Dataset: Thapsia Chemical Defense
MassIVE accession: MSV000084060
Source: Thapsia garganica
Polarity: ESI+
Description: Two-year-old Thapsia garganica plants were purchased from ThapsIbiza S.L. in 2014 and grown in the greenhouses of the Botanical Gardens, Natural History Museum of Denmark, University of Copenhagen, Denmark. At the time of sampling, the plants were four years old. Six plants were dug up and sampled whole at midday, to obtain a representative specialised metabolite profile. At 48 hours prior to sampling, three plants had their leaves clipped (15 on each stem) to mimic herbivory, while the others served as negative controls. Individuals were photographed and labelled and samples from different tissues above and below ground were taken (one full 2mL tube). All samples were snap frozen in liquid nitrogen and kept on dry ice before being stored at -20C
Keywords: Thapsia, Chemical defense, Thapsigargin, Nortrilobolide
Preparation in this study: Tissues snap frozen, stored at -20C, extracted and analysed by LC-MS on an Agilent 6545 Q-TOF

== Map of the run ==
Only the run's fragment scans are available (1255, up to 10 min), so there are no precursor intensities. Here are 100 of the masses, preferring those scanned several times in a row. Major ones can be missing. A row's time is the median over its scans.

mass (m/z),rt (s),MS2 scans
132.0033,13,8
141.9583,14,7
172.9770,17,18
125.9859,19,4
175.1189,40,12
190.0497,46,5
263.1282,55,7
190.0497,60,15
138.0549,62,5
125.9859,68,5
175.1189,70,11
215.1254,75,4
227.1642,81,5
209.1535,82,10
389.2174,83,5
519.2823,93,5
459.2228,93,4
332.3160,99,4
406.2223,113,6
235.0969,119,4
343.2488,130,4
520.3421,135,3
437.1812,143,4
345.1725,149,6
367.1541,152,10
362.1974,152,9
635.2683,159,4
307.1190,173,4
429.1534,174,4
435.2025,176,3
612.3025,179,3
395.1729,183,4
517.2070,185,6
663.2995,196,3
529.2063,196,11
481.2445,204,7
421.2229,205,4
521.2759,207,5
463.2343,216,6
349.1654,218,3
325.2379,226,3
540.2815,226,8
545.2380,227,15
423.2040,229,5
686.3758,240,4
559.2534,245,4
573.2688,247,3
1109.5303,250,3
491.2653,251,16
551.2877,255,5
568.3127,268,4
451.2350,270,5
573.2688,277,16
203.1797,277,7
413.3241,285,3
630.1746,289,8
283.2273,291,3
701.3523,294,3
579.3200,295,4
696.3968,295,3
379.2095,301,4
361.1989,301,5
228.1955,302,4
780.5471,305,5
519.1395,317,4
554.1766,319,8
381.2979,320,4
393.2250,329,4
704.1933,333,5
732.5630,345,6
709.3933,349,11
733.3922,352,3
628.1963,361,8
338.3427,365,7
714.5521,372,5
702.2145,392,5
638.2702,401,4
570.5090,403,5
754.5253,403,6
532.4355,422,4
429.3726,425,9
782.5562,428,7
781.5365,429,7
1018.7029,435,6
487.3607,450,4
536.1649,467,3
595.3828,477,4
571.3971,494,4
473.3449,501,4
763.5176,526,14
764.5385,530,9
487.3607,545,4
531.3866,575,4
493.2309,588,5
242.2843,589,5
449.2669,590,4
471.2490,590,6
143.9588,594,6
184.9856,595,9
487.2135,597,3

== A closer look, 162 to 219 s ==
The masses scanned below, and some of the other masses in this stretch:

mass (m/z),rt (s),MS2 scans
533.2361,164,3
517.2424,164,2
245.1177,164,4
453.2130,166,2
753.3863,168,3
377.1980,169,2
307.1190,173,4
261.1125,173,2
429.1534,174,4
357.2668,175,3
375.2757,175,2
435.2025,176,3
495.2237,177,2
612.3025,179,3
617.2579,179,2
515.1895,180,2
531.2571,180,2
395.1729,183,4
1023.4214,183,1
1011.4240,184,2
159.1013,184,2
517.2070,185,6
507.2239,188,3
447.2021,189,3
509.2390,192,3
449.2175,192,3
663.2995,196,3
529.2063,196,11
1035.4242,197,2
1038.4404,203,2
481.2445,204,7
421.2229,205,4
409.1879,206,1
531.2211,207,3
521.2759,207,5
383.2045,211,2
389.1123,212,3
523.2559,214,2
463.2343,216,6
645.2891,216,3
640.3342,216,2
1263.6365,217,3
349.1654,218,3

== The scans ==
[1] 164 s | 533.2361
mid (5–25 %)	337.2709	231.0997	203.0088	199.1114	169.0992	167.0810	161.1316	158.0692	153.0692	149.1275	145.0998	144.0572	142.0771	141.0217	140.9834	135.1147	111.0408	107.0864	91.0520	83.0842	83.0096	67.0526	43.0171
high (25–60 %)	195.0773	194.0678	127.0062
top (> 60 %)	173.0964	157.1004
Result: Assigned ions: 195.0773 C12H12NaO+, 173.0964 C12H13O+, 157.1004 C12H13+, 111.0408 C4H8NaO2+, 83.0096 C2H4NaO2+, 43.0171 C2H3O+. Ion formula C26H38NaO10+; adduct and structure open.

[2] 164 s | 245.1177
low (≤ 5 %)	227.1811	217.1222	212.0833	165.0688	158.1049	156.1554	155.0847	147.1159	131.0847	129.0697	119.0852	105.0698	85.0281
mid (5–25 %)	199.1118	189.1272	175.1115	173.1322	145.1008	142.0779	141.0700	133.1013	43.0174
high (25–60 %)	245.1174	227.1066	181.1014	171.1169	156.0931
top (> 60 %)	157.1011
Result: Fragments: 227.1066 C15H15O2+, 181.1014 C14H13+, 171.1169 C13H15+, 157.1011 C12H13+. Level 3: related to the [M+H]+ ion of 3-hydroxy-3,5a,9-trimethyl-3a,4,5,9b-tetrahydrobenzo[g][1]benzofuran-2,8-dione, CC1=C2C3OC(=O)C(C)(O)C3CCC2(C)C=CC1=O, with -H2O (-18.0106 Da). That gives C15H17O3+. The link is tentative.

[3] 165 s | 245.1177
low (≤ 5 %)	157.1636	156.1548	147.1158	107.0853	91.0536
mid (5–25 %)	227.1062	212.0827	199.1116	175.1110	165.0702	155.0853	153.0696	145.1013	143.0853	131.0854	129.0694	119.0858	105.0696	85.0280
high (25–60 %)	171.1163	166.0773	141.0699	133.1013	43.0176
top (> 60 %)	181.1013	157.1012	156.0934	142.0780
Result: Fragments: 181.1013 C14H13+, 171.1163 C13H15+, 157.1012 C12H13+, 141.0699 C11H9+, 133.1013 C10H13+, 105.0696 C8H9+. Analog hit: Pterosin A | Cc1cc2c(c(C)c1CCO)C(=O)C(C)(CO)C2 | [M+H]+ | delta -4.0313 | -H4. Likely C15H16O3, observed as [M+H]+. The scaffold is a hypothesis.

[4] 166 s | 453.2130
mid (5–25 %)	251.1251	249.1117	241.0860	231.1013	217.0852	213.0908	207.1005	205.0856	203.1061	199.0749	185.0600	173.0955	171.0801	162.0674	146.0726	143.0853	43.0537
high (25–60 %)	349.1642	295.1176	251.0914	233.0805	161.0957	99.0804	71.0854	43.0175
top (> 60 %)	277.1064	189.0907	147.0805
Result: Fragments: 277.1064 C15H17O5+, 189.0907 C12H13O2+, 147.0805 C10H11O+. Ion C23H33O9+, likely [M+H]+ of C23H32O9; structure open.

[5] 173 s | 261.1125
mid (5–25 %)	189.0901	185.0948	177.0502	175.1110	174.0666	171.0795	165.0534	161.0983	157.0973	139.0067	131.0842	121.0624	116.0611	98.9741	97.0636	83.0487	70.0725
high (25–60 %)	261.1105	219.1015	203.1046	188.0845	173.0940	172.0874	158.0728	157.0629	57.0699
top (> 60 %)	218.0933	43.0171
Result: Assigned product ions: 219.1015 C13H15O3+, 57.0699 C4H9+, 43.0171 C2H3O+. Ion formula C15H17O4+; adduct and structure open.

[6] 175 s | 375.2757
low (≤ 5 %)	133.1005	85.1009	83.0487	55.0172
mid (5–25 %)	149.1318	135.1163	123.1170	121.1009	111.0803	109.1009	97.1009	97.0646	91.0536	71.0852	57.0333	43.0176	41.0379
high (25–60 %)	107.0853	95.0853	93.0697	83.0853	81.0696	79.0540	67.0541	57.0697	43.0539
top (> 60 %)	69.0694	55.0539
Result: Fragment formulas: 95.0853 C7H11+, 83.0853 C6H11+, 81.0696 C6H9+, 69.0694 C5H9+, 67.0541 C5H7+, 55.0539 C4H7+. Ion C20H39O6+, likely [M+H]+ of C20H38O6; structure open.

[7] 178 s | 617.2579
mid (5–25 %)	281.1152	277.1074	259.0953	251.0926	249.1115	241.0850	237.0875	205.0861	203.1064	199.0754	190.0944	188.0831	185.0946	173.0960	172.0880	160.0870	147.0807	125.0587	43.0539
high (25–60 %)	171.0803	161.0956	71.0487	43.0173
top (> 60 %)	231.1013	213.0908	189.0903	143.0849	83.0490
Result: [M+Na]+ of C30H42O12; best candidate, uncertain: CC=C(C)C(=O)OC1C(C)=C2C(C1OC(=O)CCC)C(C)(OC(C)=O)CC(OC(=O)CCC)C1(O)C2OC(=O)C1(C)O. This scan alone may not settle the call.
Structure candidates for C30H42O12 [M+Na]+, most likely first: CC=C(C)C(=O)OC1C(C)=C2C(C1OC(=O)CCC)C(C)(OC(C)=O)CC(OC(=O)CCC)C1(O)C2OC(=O)C1(C)O 66%; other 34%

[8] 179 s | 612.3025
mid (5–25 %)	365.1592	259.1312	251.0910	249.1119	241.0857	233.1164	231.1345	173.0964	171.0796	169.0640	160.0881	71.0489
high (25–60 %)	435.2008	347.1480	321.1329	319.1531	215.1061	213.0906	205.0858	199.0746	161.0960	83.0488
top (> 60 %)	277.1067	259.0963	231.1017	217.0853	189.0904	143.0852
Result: Elutes with scan 7, and together they fit one molecule, C30H42O12, as [M+Na]+ there and [M+NH4]+ here. So this ion is probably C30H46NO12+.
Structure candidates for C30H42O12 [M+NH4]+, most likely first: CC=C(C)C(=O)OC1C(C)=C2C(C1OC(=O)CCC)C(C)(OC(C)=O)CC(OC(=O)CCC)C1(O)C2OC(=O)C1(C)O 43%; other 57%

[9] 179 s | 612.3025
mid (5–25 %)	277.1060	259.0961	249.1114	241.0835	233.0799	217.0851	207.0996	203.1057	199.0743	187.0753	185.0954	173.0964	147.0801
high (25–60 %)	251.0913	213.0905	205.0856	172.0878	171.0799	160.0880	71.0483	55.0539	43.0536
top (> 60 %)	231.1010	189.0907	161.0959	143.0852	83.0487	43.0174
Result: Comes out with scan 7, and the two masses fit one molecule, C30H42O12, as [M+Na]+ there and [M+NH4]+ here. So this ion is probably C30H46NO12+.
Structure candidates for C30H42O12 [M+NH4]+, most likely first: CC=C(C)C(=O)OC1C(C)=C2C(C1OC(=O)CCC)C(C)(OC(C)=O)CC(OC(=O)CCC)C1(O)C2OC(=O)C1(C)O 43%; other 57%

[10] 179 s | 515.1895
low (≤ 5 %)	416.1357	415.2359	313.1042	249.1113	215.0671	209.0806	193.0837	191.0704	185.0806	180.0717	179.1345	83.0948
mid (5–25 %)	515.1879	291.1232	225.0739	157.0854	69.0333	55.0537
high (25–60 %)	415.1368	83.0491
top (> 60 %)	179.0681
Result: Fragments: 291.1232 C16H19O5+, 179.0681 C8H12NaO3+, 83.0491 C5H7O+. Ion C25H32NaO10+, likely [M+Na]+ of C25H32O10; structure open. Likely class: Benzodioxoles.

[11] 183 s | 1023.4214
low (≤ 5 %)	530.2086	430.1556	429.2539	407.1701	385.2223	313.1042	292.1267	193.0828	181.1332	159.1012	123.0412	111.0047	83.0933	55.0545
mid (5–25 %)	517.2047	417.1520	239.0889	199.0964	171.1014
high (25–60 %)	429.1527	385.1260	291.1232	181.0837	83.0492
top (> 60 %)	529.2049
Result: Small ions: 171.1014 C9H15O3+, 83.0492 C5H7O+. No formula scored well. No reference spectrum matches.

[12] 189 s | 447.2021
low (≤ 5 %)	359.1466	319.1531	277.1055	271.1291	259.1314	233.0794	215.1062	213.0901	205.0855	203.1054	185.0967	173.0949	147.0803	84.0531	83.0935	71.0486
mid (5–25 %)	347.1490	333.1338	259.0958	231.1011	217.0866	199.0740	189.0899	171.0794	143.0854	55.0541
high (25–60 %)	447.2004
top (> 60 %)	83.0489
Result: Best ion formula, uncertain: C24H31O8+.

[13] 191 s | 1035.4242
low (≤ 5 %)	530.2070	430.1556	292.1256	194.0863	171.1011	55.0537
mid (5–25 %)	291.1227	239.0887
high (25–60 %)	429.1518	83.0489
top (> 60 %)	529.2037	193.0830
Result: Assigned product ions: 291.1227 C16H19O5+, 239.0887 C10H16NaO5+, 193.0830 C9H14NaO3+, 83.0489 C5H7O+. Ion formula C52H68NaO20+; adduct and structure open.

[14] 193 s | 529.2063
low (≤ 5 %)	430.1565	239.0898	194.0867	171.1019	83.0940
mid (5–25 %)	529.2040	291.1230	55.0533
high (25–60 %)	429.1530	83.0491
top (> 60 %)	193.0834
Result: Fragment formulas: 291.1230 C16H19O5+, 193.0834 C9H14NaO3+, 83.0491 C5H7O+. [M+Na]+ of C26H34O10, probably Neohelmanthicin A, CC=C(C)C(=O)OC(c1cc(OC)c2c(c1)OCO2)C(C)OC(=O)C(C)(O)C(C)OC(=O)C(C)=CC.
Structure candidates for C26H34O10 [M+Na]+, most likely first: Neohelmanthicin A, CC=C(C)C(=O)OC(c1cc(OC)c2c(c1)OCO2)C(C)OC(=O)C(C)(O)C(C)OC(=O)C(C)=CC 73%; CC=C(C)C(=O)OC(c1cc(OC)c2c(c1)OCO2)C(C)OC(=O)C(C)(OC(=O)C(C)=CC)C(C)O 3%; other 24%

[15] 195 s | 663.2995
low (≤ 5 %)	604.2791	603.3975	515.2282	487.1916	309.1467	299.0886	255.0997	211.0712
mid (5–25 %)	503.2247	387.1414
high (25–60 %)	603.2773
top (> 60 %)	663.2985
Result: Ion C32H48NaO13+, likely [M+Na]+ of C32H48O13; structure open.

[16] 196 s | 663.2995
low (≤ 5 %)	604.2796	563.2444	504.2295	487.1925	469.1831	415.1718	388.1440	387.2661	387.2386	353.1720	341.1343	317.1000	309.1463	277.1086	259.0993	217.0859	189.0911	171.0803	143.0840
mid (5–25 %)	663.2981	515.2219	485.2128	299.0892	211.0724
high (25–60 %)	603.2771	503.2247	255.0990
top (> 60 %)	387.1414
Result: Fragments: 515.2219 C26H36NaO9+, 485.2128 C25H34NaO8+, 255.0990 C14H16NaO3+, 211.0724 C12H12NaO2+. Ion C32H48NaO13+, likely [M+Na]+ of C32H48O13; structure open.

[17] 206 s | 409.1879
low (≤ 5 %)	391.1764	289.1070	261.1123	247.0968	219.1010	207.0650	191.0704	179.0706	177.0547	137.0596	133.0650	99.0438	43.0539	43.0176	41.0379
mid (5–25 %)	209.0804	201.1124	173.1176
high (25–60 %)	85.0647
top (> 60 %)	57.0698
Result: Fragment formulas: 209.0804 C11H13O4+, 85.0647 C5H9O+, 57.0698 C4H9+. Best ion formula, uncertain: C21H29O8+.

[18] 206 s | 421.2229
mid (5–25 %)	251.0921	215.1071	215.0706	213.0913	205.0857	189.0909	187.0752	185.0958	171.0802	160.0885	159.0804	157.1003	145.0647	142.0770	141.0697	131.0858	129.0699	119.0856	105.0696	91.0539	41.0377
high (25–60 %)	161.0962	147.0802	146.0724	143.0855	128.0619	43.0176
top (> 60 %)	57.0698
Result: Fragments: 57.0698 C4H9+, 43.0176 C2H3O+. Ion C23H33O7+, likely [M+H]+ of C23H32O7; structure open.

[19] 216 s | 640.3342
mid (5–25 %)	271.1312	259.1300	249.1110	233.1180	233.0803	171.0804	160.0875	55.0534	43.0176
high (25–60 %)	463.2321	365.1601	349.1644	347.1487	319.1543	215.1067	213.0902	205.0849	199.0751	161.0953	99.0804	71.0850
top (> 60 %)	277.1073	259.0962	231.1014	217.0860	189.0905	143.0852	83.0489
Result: Ion C32H50NO12+, likely [M+NH4]+ of C32H46O12; structure open.
Structure candidates for C32H46O12 [M+NH4]+, most likely first: thapsigargicin, CC=C(C)C(=O)OC1C(C)=C2C(C1OC(=O)CCCCC)C(C)(OC(C)=O)CC(OC(=O)CCC)C1(O)C2OC(=O)C1(C)O 43%; CC=C(C)C(=O)OC1C(C)=C2C(C1OC(=O)CCCC)C(C)(OC(C)=O)CC(OC(=O)C(C)CC)C1(O)C2OC(=O)C1(C)O 7%; other 50%

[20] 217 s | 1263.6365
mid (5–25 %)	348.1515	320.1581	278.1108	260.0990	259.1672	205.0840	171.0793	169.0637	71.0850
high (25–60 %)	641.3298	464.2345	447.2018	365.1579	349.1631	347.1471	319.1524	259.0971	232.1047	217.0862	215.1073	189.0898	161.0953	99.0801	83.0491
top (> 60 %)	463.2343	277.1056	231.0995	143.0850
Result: Small ions: 143.0850 C11H11+, 83.0491 C5H7O+, 71.0850 C5H11+. No formula scored well. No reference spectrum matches.

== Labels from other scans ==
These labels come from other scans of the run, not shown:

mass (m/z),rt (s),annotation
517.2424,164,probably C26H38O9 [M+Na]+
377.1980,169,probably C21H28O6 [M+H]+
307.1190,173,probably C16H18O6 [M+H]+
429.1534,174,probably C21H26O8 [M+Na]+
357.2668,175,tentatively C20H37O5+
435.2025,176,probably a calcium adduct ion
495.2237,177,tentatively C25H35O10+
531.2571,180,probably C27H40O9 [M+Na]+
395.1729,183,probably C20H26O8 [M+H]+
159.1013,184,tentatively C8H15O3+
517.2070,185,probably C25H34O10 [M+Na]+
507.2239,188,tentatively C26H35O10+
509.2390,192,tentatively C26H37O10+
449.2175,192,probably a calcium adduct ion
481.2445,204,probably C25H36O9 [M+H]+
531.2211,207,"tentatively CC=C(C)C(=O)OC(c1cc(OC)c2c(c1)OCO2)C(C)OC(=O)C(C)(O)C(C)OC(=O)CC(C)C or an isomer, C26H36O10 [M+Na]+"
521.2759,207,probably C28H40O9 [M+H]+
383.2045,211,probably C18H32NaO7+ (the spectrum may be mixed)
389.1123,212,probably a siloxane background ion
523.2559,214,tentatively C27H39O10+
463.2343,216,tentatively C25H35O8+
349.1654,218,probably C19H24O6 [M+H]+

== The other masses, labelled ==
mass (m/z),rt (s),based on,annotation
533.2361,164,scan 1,C26H38NaO10+
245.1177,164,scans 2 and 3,probably C15H16O3 [M+H]+
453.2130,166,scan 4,probably C23H32O9 [M+H]+
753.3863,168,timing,probably [2M+H]+ of the molecule that gives 377.1980 (C21H28O6)
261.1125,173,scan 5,C15H17O4+
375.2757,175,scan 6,probably C20H38O6 [M+H]+
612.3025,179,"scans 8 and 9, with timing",probably [M+NH4]+ of the molecule that gives 617.2579 (C30H42O12)
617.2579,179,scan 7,"tentatively CC=C(C)C(=O)OC1C(C)=C2C(C1OC(=O)CCC)C(C)(OC(C)=O)CC(OC(=O)CCC)C1(O)C2OC(=O)C1(C)O, C30H42O12 [M+Na]+"
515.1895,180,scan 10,probably C25H32O10 [M+Na]+
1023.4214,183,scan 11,not assigned
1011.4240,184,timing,probably [2M+Na]+ of the molecule that gives 517.2070 (C25H34O10)
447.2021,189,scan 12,tentatively C24H31O8+
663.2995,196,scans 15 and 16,probably C32H48O13 [M+Na]+
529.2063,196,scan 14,"likely Neohelmanthicin A, C26H34O10 [M+Na]+"
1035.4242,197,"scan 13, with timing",probably [2M+Na]+ of the molecule that gives 529.2063 (likely Neohelmanthicin A)
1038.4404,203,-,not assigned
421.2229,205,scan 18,probably C23H32O7 [M+H]+
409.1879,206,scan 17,tentatively C21H29O8+
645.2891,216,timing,probably [M+Na]+ of the molecule that gives 640.3342 (C32H46O12)
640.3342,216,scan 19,probably C32H46O12 [M+NH4]+
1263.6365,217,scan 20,not assigned

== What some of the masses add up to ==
- At 169 s, 2 masses probably come from one molecule, C21H28O6: 377.1980 [M+H]+ and 753.3863 [2M+H]+.
- At 179 s, 2 masses probably come from one molecule, tentatively CC=C(C)C(=O)OC1C(C)=C2C(C1OC(=O)CCC)C(C)(OC(C)=O)CC(OC(=O)CCC)C1(O)C2OC(=O)C1(C)O (C30H42O12): 617.2579 [M+Na]+ and 612.3025 [M+NH4]+.
- At 185 s, 2 masses probably come from one molecule, C25H34O10: 517.2070 [M+Na]+ and 1011.4240 [2M+Na]+.
- At 196 s, 2 masses probably come from one molecule, likely Neohelmanthicin A (C26H34O10): 529.2063 [M+Na]+ and 1035.4242 [2M+Na]+.
- At 216 s, 2 masses probably come from one molecule, C32H46O12: 640.3342 [M+NH4]+ and 645.2891 [M+Na]+.